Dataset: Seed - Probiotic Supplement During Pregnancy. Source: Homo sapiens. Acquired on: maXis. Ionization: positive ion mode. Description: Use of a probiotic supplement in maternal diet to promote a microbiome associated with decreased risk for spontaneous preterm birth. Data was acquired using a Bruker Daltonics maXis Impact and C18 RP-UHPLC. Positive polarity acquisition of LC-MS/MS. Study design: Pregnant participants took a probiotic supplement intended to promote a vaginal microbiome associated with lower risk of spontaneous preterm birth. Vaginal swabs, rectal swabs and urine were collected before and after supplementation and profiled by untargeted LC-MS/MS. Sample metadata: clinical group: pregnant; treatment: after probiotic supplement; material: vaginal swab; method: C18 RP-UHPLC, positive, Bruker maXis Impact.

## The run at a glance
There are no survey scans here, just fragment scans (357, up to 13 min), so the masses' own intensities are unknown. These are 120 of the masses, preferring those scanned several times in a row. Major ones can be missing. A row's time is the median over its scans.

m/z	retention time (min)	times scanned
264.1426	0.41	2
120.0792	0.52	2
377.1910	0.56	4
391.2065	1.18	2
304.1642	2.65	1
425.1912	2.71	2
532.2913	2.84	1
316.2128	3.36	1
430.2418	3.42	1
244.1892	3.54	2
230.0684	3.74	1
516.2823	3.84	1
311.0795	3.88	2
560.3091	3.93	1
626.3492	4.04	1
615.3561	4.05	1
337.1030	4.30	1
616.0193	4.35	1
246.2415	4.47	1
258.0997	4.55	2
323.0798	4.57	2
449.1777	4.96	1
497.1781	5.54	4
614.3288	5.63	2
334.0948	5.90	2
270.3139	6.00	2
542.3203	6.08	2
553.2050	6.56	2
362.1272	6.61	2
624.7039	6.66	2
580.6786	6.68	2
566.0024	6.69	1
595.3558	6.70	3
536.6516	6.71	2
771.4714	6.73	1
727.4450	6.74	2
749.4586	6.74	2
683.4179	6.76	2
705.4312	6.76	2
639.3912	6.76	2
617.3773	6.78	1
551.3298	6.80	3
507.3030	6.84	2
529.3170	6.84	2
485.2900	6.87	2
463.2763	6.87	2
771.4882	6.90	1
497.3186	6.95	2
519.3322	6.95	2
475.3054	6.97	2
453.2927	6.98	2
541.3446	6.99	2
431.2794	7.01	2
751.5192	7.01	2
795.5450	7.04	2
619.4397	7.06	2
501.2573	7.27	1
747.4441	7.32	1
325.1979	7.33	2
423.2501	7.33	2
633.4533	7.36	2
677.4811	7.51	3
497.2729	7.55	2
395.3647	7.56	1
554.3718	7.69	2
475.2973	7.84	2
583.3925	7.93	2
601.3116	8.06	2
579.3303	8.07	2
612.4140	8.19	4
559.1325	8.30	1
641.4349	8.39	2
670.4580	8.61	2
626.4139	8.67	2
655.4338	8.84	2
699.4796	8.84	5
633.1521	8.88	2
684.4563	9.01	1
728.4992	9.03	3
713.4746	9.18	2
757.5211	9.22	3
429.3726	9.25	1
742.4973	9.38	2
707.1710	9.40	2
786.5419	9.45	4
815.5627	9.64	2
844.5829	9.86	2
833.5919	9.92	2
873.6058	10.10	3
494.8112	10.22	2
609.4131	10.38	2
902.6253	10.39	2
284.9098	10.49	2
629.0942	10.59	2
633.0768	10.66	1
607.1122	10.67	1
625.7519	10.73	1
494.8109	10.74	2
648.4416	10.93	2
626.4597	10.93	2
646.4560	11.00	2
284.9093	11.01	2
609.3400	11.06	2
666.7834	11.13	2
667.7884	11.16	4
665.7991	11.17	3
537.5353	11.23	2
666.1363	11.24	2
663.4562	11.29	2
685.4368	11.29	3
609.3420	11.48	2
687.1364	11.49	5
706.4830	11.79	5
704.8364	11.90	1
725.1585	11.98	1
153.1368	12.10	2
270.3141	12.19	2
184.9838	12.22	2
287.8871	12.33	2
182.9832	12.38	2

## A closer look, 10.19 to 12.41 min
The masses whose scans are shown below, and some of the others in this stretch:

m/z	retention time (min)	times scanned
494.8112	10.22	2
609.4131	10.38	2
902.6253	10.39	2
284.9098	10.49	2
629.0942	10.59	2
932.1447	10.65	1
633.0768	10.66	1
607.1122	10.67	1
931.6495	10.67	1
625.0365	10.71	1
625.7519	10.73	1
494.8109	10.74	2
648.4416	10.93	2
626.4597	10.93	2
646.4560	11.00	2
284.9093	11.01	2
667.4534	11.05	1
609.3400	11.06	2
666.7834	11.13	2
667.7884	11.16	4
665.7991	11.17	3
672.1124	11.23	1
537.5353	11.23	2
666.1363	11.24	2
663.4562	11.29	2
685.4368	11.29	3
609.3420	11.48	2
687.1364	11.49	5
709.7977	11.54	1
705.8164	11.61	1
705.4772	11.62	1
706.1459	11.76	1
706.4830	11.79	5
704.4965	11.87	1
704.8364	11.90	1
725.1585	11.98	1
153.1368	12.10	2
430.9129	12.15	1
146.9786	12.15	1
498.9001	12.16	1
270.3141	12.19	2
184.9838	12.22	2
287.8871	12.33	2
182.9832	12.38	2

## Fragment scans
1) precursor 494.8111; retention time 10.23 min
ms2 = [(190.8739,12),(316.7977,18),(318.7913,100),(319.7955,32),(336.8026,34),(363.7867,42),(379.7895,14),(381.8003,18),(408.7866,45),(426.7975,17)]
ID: Reads as inorganic or metal-containing ion.

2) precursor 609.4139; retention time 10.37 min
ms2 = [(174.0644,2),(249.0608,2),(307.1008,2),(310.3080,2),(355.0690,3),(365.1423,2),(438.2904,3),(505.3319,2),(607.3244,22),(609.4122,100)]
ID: Reads as siloxane background ion. This scan alone may not settle the call.

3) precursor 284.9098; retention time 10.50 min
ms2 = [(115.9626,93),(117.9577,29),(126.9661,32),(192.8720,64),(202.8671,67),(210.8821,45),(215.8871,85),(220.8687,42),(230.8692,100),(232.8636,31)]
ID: Reads as inorganic or metal-containing ion.

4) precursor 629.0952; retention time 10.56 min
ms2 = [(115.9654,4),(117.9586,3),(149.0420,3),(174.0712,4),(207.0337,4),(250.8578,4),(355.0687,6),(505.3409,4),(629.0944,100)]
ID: Reads as siloxane background ion. This scan alone may not settle the call.

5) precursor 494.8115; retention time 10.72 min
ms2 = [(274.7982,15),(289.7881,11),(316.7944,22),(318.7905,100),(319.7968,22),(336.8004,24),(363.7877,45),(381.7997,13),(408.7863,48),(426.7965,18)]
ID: Reads as inorganic or metal-containing ion.

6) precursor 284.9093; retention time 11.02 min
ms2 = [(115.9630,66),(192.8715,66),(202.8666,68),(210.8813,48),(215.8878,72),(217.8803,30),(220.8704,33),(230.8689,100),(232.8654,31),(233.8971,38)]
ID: Reads as inorganic or metal-containing ion.

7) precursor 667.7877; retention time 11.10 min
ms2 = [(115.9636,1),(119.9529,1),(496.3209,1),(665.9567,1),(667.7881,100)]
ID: Reads as inorganic or metal-containing ion. This scan alone may not settle the call.

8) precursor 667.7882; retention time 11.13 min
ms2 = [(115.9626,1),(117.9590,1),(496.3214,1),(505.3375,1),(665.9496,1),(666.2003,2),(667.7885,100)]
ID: Reads as inorganic or metal-containing ion. This scan alone may not settle the call.

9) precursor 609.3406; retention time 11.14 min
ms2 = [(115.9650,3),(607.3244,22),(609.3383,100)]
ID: Ion formula probably C34H50NaO8+. This scan alone may not settle the call.

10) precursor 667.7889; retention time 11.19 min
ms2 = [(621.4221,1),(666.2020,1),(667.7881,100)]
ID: Reads as inorganic or metal-containing ion. This scan alone may not settle the call.

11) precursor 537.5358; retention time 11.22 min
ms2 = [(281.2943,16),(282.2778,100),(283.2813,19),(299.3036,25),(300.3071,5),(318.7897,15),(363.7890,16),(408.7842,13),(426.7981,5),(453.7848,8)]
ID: [M+H]+ of C34H68N2O2; a weak lead is N-[2-(hexadecanoylamino)ethyl]hexadecanamide, CCCCCCCCCCCCCCCC(=O)NCCNC(=O)CCCCCCCCCCCCCCC or something close to it. Likely class: Fatty Acyls.
Assigned peaks: 299.3036: C18H39N2O+; 282.2778: C18H36NO+; 281.2943: C18H37N2+

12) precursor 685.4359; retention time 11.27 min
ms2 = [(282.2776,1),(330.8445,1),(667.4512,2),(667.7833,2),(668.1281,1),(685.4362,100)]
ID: Ion formula probably C42H63NaO4P+. Another ion of the same compound would help confirm this.

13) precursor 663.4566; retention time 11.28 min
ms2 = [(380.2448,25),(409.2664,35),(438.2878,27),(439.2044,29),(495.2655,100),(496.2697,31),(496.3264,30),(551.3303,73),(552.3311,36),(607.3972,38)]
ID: Likely Tris(2,4-di-tert-butylphenyl)phosphate, CC(C)(C)c1ccc(OP(=O)(Oc2ccc(C(C)(C)C)cc2C(C)(C)C)Oc2ccc(C(C)(C)C)cc2C(C)(C)C)c(C(C)(C)C)c1 (C42H63O4P, [M+H]+).
Assigned peaks: 607.3972: C38H56O4P+ (loss of C4H8); 551.3303: C34H48O4P+; 495.2655: C30H40O4P+; 439.2044: C26H32O4P+
Chance of each structure for C42H63O4P [M+H]+: 0.74 Tris(2,4-di-tert-butylphenyl)phosphate, CC(C)(C)c1ccc(OP(=O)(Oc2ccc(C(C)(C)C)cc2C(C)(C)C)Oc2ccc(C(C)(C)C)cc2C(C)(C)C)c(C(C)(C)C)c1; 0.26 not listed

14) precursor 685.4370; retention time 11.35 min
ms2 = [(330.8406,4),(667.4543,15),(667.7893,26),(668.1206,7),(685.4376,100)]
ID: Comes out with scan 13, and together they fit one molecule, C42H63O4P, as [M+H]+ there and [M+Na]+ here. That would make the ion C42H63NaO4P+.

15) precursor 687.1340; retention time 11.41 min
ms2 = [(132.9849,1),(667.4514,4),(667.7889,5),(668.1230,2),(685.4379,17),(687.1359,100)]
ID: Reads as inorganic or metal-containing ion. This scan alone may not settle the call.

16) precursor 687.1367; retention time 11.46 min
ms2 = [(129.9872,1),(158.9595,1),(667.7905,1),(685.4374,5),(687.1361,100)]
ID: Reads as inorganic or metal-containing ion. This scan alone may not settle the call.

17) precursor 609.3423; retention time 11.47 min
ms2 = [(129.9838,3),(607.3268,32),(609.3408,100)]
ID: Ion formula probably C34H50NaO8+. This scan alone may not settle the call.

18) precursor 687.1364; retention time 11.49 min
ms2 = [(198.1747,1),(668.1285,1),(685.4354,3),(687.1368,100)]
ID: Reads as inorganic or metal-containing ion. This scan alone may not settle the call.

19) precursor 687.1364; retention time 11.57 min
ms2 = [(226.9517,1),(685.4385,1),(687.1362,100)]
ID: Reads as inorganic or metal-containing ion. This scan alone may not settle the call.

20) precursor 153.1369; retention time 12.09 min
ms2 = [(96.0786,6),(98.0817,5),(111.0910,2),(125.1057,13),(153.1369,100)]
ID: The ion is C9H17N2+. Likely class: Azepanes. This scan alone may not settle the call.
Assigned peaks: 125.1057: C7H13N2+ (loss of C2H4); 111.0910: C6H11N2+ (loss of C3H6)

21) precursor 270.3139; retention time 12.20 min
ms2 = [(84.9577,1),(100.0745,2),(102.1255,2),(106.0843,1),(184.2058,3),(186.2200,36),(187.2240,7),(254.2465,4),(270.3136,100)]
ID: The ion is C18H40N+. Likely class: Organonitrogen compounds. This scan alone may not settle the call.
Assigned peaks: 270.3136: C18H40N+ (precursor); 186.2200: C12H28N+ (loss of C6H12); 184.2058: C12H26N+ (loss of C6H14)

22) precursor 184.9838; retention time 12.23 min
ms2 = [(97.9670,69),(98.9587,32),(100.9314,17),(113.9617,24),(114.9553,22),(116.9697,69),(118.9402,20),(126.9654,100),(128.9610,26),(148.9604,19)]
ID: Reads as inorganic or metal-containing ion.

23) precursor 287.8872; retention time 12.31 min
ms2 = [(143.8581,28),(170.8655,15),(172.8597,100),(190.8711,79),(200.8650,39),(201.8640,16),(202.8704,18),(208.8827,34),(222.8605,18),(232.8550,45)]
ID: Reads as inorganic or metal-containing ion.

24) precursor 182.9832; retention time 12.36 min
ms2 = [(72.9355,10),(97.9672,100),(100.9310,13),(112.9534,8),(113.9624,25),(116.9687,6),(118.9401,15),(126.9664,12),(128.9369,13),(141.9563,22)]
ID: Reads as inorganic or metal-containing ion.

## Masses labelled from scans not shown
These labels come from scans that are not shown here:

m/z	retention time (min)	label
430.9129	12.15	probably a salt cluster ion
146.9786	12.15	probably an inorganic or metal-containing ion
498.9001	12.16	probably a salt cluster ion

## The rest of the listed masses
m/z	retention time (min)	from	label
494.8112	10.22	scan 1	probably an inorganic or metal-containing ion
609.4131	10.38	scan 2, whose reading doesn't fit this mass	no label
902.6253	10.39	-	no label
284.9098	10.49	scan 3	probably an inorganic or metal-containing ion
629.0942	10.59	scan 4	probably a siloxane background ion
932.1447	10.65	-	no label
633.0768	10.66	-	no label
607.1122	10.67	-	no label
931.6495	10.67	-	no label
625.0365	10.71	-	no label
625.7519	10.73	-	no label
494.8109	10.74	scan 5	probably an inorganic or metal-containing ion
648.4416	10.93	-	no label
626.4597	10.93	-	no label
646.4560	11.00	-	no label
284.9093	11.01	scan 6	probably an inorganic or metal-containing ion
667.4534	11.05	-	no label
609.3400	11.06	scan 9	tentatively C34H50NaO8+
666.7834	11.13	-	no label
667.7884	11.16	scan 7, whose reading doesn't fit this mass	no label
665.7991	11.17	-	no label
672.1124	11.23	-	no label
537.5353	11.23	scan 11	tentatively N-[2-(hexadecanoylamino)ethyl]hexadecanamide or an isomer, C34H68N2O2 [M+H]+, usually a lab contaminant
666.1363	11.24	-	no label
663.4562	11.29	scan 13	likely Tris(2,4-di-tert-butylphenyl)phosphate, C42H63O4P [M+H]+, usually a lab contaminant
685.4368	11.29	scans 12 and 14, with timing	probably [M+Na]+ of the molecule that gives 663.4562 (likely Tris(2,4-di-tert-butylphenyl)phosphate), usually a lab contaminant
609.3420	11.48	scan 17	tentatively C34H50NaO8+
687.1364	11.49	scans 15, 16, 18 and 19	probably an inorganic or metal-containing ion
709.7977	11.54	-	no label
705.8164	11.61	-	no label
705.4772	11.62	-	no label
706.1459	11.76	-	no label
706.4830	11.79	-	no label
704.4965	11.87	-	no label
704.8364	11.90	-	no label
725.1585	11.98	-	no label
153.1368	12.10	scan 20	probably C9H17N2+
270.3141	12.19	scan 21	probably C18H40N+
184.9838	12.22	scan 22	probably an inorganic or metal-containing ion
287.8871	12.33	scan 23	probably an inorganic or metal-containing ion
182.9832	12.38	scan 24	probably an inorganic or metal-containing ion

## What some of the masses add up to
- At 11.29 min, 2 masses probably come from one molecule, likely Tris(2,4-di-tert-butylphenyl)phosphate (C42H63O4P), usually a lab contaminant: 663.4562 [M+H]+ and 685.4368 [M+Na]+.